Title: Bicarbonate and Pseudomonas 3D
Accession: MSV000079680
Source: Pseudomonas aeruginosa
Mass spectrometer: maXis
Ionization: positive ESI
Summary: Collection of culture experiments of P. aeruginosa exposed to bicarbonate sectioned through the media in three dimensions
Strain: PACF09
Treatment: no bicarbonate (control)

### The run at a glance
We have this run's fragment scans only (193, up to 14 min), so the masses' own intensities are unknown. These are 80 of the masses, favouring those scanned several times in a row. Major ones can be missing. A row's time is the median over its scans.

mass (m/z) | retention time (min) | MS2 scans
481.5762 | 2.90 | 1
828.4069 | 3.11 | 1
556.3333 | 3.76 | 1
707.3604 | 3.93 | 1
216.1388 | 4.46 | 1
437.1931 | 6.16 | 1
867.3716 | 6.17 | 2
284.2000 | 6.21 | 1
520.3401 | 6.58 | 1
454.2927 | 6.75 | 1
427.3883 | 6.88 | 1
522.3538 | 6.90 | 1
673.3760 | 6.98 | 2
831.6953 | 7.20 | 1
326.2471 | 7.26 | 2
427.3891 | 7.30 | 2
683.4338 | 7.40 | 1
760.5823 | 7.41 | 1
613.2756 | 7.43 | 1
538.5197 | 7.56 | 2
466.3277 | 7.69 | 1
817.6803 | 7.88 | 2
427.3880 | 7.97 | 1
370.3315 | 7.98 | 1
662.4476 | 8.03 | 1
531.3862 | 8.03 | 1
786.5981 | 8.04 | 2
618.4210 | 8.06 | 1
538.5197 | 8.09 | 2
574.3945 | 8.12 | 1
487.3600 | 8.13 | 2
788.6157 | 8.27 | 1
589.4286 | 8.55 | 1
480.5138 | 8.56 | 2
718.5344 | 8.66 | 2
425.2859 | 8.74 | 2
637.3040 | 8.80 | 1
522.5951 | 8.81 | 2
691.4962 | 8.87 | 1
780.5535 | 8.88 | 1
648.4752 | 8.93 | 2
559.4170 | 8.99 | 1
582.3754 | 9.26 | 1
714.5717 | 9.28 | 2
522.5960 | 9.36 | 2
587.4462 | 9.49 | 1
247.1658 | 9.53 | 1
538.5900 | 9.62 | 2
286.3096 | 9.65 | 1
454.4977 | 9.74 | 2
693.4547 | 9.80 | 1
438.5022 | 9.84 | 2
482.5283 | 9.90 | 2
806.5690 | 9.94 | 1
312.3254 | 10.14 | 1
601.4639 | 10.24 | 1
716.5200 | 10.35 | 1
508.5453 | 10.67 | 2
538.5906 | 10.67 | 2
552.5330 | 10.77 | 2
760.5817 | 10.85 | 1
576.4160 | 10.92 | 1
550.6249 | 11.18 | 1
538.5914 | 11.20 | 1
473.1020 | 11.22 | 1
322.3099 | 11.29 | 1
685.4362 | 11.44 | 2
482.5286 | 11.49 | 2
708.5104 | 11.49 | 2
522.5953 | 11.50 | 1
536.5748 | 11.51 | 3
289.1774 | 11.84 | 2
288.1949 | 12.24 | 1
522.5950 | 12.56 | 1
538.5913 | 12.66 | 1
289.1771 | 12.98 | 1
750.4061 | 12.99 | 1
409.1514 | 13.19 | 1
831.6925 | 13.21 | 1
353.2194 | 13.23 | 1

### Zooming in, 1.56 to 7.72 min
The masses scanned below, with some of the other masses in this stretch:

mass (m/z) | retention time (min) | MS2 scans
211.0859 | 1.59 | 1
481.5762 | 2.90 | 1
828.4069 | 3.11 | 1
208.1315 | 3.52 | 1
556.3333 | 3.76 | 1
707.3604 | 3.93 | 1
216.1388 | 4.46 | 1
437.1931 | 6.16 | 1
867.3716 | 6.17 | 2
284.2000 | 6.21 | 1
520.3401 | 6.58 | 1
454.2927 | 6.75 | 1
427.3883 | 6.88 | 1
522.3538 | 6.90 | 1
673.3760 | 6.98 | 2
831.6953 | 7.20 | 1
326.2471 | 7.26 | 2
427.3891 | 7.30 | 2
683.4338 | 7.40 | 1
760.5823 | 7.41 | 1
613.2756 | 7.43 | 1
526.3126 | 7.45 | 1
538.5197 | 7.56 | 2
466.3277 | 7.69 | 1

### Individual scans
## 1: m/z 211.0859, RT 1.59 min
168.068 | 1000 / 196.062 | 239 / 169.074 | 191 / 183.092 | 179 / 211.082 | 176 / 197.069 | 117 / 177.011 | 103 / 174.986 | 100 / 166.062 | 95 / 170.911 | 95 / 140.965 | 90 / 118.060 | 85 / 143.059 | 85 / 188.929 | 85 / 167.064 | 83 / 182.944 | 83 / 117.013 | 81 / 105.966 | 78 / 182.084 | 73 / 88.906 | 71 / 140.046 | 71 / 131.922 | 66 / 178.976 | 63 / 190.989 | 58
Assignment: Likely formula C13H10N2O ([M+H]+, ion C13H11N2O+). (p = 0.83).
Ranked candidates: Pyocyanin, C[n+]1c2ccccc2nc2c([O-])cccc21 as [M+H]+ 26%; 1-Methoxyphenazine, COc1cccc2nc3ccccc3nc12 as [M+H]+ 8%; C[n+]1c2ccccc2nc2cc(O)ccc21 as [M]+ 6%; other 60%
Peak formulas, by exact mass: m/z 168.068 C11H8N2+•; m/z 183.092 C12H11N2+; m/z 196.062 C12H8N2O+•

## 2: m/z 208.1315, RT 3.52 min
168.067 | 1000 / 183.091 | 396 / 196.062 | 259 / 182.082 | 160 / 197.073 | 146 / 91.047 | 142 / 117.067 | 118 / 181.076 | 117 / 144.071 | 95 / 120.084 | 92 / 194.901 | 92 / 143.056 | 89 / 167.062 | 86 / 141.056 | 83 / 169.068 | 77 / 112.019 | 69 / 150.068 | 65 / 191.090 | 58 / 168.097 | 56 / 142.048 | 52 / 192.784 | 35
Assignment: Tentative composition C12H18NO2+. This scan alone may not settle the call. Much of the strong signal is not assigned to this ion.

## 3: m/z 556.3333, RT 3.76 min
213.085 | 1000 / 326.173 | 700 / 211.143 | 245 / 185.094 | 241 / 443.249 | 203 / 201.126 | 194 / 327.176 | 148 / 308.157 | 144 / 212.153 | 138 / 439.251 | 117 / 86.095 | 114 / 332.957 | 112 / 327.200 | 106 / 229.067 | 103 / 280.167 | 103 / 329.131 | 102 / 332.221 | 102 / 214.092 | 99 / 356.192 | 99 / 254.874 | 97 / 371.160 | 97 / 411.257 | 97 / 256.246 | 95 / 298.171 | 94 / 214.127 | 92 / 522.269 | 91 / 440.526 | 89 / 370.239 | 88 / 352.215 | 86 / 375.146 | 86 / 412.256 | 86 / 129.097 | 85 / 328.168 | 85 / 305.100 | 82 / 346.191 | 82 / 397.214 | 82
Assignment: Tentative composition C26H46N5O8+. (p = 0.76).
Peak formulas, by exact mass: m/z 86.095 C5H12N+; m/z 185.094 C11H11N3+•; m/z 211.143 C11H19N2O2+; m/z 229.067 C5H13N2O8+; m/z 298.171 C9H24N5O6+; m/z 308.157 C10H22N5O6+; m/z 332.221 C20H30NO3+; m/z 346.191 C10H28N5O8+; m/z 356.192 C15H26N5O5+; m/z 370.239 C23H32NO3+; m/z 397.214 C23H29N2O4+; m/z 411.257 C20H35N4O5+; m/z 439.251 C21H35N4O6+; m/z 443.249 C20H35N4O7+

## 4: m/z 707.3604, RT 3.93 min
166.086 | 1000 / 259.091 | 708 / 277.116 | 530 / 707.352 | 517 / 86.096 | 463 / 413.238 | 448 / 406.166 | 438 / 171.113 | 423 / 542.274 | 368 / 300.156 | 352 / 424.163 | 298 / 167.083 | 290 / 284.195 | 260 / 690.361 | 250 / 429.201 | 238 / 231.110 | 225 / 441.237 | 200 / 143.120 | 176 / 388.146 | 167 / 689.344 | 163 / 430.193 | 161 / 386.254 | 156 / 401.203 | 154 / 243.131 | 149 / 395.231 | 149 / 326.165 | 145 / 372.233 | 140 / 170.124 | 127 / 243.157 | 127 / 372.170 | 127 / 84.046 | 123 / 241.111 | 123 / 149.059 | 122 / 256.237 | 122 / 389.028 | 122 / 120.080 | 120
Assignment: Fragments with one fitting formula: 120.080 C8H10N+, 86.096 C5H12N+. Possible markers: 86.096 (leucine or isoleucine immonium).

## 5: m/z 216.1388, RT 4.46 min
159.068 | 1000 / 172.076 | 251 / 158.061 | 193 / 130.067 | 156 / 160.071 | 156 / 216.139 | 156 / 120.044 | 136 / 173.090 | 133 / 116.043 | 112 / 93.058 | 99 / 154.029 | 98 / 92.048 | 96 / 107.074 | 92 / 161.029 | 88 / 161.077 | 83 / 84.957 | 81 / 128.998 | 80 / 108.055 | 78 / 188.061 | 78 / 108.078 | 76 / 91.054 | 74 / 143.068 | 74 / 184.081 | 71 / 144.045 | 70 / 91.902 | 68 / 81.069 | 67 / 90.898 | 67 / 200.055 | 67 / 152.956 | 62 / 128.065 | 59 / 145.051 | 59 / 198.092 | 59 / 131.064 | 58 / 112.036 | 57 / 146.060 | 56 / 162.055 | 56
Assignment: Likely formula C14H17NO ([M+H]+, ion C14H18NO+). (p = 0.82). Likely class: Quinolines and derivatives.
Ranked candidates for C14H17NO [M+H]+: Pseudane V, CCCCCc1cc(=O)c2ccccc2[nH]1 19%; 2-isopentylquinoline-4-one, CC(C)CCc1cc(=O)c2ccccc2[nH]1 6%; other 75%
Peak formulas, by exact mass: m/z 81.069 C6H9+; m/z 91.054 C7H7+; m/z 92.048 C6H6N+; m/z 120.044 C7H6NO+; m/z 144.045 C9H6NO+; m/z 146.060 C9H8NO+; m/z 159.068 C10H9NO+•; m/z 172.076 C11H10NO+; m/z 216.139 precursor

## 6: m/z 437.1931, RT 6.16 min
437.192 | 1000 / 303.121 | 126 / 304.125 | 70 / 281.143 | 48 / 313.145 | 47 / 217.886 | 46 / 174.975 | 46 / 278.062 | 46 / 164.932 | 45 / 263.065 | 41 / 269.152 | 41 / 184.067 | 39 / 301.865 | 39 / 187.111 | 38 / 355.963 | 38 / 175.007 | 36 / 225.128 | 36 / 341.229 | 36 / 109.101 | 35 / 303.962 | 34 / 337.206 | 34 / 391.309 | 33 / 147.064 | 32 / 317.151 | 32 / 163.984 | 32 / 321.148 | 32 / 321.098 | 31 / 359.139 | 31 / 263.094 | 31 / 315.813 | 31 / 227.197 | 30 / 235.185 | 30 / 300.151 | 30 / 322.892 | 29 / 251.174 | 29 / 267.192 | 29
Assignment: Tentative composition C24H30NaO6+. This scan alone may not settle the call.

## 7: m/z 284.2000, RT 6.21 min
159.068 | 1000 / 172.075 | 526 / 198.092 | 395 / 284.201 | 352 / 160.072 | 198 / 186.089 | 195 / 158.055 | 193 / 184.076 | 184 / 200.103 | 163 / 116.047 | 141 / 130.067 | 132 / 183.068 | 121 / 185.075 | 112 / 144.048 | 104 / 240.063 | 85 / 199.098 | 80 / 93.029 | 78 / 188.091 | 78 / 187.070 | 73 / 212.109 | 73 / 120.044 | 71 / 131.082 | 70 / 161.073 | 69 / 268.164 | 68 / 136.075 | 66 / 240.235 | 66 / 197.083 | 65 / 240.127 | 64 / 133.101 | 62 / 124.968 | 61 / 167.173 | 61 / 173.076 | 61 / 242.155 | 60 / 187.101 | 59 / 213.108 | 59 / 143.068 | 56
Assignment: Likely formula C19H25NO ([M+H]+, ion C19H26NO+). This scan alone may not settle the call. (p = 0.77).
Ranked candidates for C19H25NO [M+H]+: 3-methyl-2-[(E)-non-2-enyl]-1H-quinolin-4-one, CCCCCCC=CCc1[nH]c2ccccc2c(=O)c1C 12%; 3-methyl-2-[(E)-non-1-enyl]-1H-quinolin-4-one, CCCCCCCC=Cc1[nH]c2ccccc2c(=O)c1C 6%; CCCCCCC1CCc2cc(=O)c3ccccc3n2C1 (in silico) 4%; 2-(2-cyclohexyl-2-methylpropyl)-1H-quinolin-4-one, CC(C)(Cc1cc(=O)c2ccccc2[nH]1)C1CCCCC1 3%; other 75%
Peak formulas, by exact mass: m/z 120.044 C7H6NO+; m/z 133.101 C10H13+; m/z 136.075 C8H10NO+; m/z 159.068 C10H9NO+•; m/z 172.075 C11H10NO+; m/z 184.076 C12H10NO+; m/z 198.092 C13H12NO+; m/z 242.155 C16H20NO+; m/z 284.201 precursor

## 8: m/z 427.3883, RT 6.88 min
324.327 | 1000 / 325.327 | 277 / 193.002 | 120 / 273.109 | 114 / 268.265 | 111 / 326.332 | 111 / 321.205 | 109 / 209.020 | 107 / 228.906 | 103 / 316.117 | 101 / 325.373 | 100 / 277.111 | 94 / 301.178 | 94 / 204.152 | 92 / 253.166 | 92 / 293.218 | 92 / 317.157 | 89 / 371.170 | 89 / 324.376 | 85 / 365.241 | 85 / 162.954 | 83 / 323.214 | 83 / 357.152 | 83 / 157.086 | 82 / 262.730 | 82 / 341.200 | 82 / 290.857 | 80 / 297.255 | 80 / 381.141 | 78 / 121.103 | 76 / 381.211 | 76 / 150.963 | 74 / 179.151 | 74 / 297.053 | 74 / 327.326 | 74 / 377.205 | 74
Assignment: Tentative composition C25H51N2O3+. This scan alone may not settle the call.

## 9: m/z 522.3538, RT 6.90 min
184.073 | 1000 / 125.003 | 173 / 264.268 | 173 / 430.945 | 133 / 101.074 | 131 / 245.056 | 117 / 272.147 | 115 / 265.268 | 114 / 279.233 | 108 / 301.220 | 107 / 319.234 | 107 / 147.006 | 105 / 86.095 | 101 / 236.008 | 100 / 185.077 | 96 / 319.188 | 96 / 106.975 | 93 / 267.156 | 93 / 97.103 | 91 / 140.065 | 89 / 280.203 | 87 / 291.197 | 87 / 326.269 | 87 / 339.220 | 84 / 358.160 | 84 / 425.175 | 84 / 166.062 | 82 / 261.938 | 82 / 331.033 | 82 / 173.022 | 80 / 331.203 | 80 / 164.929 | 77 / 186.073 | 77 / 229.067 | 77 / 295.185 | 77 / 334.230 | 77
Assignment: Tentative composition C26H53NO7P+. (p = 0.61).
Peak formulas, by exact mass: m/z 147.006 CH8O6P+; m/z 166.062 C5H13NO3P+; m/z 173.022 C3H10O6P+; m/z 184.073 C5H15NO4P+; m/z 245.056 C10H14O5P+; m/z 264.268 C18H34N+; m/z 279.233 C18H31O2+; m/z 326.269 C19H36NO3+; m/z 331.203 C17H32O4P+

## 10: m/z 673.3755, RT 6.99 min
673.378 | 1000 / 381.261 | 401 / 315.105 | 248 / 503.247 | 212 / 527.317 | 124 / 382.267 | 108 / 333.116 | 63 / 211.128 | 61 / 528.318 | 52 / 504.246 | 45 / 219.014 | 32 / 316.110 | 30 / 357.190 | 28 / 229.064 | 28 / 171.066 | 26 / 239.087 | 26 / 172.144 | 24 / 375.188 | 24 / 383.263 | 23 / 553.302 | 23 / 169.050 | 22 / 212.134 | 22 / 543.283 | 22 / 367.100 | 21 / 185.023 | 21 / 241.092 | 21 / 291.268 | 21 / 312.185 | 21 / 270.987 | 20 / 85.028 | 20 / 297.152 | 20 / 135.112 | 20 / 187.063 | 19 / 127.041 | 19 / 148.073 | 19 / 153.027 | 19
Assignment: Tentatively Rha-Rha-C10-C10, CCCCCCCC(CC(=O)O)OC(=O)CC(CCCCCCC)OC1OC(C)C(O)C(O)C1OC1OC(C)C(O)C(O)C1O or a related isomer (C32H58O13, [M+Na]+). (p = 0.64). Likely class: Fatty Acyls.
Peak formulas, by exact mass: m/z 85.028 C4H5O2+; m/z 169.050 C8H9O4+; m/z 171.066 C8H11O4+; m/z 219.014 C7H7O8+; m/z 229.064 C17H9O+; m/z 239.087 C10H16NaO5+; m/z 241.092 C8H17O8+; m/z 297.152 C12H25O8+; m/z 375.188 C14H31O11+; m/z 527.317 C26H48NaO9+; m/z 553.302 C29H45O10+; m/z 673.378 precursor

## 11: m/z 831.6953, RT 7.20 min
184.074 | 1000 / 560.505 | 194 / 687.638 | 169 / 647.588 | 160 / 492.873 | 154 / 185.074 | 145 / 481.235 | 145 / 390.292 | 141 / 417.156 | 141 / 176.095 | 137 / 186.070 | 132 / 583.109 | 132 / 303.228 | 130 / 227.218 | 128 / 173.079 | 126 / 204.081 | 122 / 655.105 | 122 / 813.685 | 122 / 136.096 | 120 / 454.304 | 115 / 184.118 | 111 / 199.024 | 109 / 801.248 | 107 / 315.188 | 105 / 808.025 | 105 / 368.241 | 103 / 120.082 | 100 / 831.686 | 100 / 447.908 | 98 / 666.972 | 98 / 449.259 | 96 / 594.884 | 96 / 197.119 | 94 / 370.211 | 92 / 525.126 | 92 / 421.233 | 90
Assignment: Tentative composition C47H96N2O7P+. (p = 0.64).
Peak formulas, by exact mass: m/z 136.096 C5H14NO3+; m/z 173.079 C8H13O4+; m/z 184.074 C5H15NO4P+; m/z 204.081 C15H10N+; m/z 303.228 C15H31N2O4+; m/z 813.685 C47H94N2O6P+; m/z 831.686 precursor

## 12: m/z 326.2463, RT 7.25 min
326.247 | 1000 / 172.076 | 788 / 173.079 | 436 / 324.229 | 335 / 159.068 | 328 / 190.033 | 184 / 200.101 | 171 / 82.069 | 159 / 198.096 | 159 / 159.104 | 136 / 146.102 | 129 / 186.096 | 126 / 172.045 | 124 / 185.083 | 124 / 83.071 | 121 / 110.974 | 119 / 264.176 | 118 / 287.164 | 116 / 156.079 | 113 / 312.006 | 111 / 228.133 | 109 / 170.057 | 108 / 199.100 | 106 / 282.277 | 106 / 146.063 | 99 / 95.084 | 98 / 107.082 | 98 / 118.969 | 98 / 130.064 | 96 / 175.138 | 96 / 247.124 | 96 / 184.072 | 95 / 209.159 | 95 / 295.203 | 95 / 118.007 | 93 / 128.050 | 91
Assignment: Likely formula C22H31NO ([M+H]+, ion C22H32NO+).

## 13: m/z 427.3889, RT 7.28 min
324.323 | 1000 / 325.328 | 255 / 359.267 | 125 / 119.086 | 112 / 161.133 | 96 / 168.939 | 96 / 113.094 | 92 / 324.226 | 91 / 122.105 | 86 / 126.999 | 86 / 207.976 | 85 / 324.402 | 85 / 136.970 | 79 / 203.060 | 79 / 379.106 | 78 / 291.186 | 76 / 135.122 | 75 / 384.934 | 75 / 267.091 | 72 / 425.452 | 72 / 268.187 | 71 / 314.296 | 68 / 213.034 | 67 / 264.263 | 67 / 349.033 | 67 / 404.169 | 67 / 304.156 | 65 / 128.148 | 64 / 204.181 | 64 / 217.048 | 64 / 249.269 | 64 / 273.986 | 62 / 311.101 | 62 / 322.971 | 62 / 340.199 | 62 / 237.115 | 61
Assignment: Tentative composition C25H51N2O3+. (p = 0.54).
Ranked candidates for C25H50N2O3 [M+H]+: carboxymethyl-dimethyl-[3-(octadecanoylamino)propyl]azanium, CCCCCCCCCCCCCCCCCC(=O)NCCC[N+](C)(C)CC(=O)[O-] 37%; other 63%
Peak formulas, by exact mass: m/z 119.086 C9H11+; m/z 161.133 C12H17+; m/z 324.323 C21H42NO+

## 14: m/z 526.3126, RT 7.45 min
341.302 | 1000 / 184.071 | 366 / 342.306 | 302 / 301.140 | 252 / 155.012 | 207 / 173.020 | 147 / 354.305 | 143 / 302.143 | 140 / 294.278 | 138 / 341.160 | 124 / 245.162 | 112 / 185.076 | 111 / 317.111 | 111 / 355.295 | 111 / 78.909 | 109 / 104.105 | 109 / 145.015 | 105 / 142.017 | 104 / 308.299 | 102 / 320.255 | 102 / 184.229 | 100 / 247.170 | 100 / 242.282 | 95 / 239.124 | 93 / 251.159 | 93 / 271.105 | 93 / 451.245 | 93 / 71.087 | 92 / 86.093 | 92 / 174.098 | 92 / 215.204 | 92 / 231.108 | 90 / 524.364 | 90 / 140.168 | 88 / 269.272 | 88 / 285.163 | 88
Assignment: Tentatively the lipid LPS 18:0 (C24H48NO9P, [M+H]+). (p = 0.57).
Peak formulas, by exact mass: m/z 173.020 C3H10O6P+; m/z 242.282 C16H36N+; m/z 247.170 C16H23O2+; m/z 294.278 C19H36NO+; m/z 301.140 C11H26O7P+; m/z 341.302 C21H41O3+; m/z 451.245 C21H40O8P+

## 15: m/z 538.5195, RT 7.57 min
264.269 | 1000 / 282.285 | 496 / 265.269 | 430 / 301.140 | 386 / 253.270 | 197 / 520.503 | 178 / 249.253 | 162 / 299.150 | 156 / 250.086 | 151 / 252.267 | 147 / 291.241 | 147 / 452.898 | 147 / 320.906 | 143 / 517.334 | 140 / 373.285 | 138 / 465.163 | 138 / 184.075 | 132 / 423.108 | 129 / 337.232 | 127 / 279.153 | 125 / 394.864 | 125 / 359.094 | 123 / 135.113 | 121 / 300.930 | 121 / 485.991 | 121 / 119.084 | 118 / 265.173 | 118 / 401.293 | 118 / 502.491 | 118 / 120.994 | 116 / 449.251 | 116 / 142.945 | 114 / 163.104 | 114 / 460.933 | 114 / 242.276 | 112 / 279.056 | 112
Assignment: Probably Cer 34:1;O2, C34H67NO3, as [M+H]+. Much of the strong signal is not assigned to this ion.

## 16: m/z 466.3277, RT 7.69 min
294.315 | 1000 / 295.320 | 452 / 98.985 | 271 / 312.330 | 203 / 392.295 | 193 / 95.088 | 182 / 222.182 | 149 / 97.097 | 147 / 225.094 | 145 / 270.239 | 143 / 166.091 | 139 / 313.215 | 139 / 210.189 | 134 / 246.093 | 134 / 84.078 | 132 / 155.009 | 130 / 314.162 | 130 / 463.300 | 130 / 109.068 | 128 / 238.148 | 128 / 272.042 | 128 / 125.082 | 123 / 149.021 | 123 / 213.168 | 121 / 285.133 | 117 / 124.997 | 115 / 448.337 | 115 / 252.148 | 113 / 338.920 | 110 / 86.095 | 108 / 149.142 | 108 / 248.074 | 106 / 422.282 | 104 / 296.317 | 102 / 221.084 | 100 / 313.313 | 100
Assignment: Tentative composition C23H49NO6P+.

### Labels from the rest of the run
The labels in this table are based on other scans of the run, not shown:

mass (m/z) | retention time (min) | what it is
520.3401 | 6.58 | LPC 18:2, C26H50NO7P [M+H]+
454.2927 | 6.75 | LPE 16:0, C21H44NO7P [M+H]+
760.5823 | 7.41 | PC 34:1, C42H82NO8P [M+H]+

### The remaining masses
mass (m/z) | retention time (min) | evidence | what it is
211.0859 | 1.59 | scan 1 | probably C13H10N2O [M+H]+
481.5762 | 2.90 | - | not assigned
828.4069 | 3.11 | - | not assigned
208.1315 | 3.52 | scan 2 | tentatively C12H18NO2+ (the spectrum may be mixed)
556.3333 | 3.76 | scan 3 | tentatively C26H46N5O8+
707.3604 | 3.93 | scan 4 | not assigned
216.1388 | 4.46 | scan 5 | probably C14H17NO [M+H]+
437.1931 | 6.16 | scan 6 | tentatively C24H30NaO6+
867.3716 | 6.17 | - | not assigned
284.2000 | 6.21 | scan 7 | probably C19H25NO [M+H]+
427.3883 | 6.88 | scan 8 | tentatively C25H51N2O3+
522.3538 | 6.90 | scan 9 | tentatively C26H53NO7P+
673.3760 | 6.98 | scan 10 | tentatively Rha-Rha-C10-C10 or an isomer, C32H58O13 [M+Na]+
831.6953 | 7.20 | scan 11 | tentatively C47H96N2O7P+
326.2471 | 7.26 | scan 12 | probably C22H31NO [M+H]+
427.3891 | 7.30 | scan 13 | tentatively C25H51N2O3+
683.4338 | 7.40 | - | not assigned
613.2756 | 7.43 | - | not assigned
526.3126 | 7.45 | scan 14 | tentatively LPS 18:0, C24H48NO9P [M+H]+
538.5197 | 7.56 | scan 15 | likely Cer 34:1;O2, C34H67NO3 [M+H]+ (the spectrum may be mixed)
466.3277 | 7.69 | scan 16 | tentatively C23H49NO6P+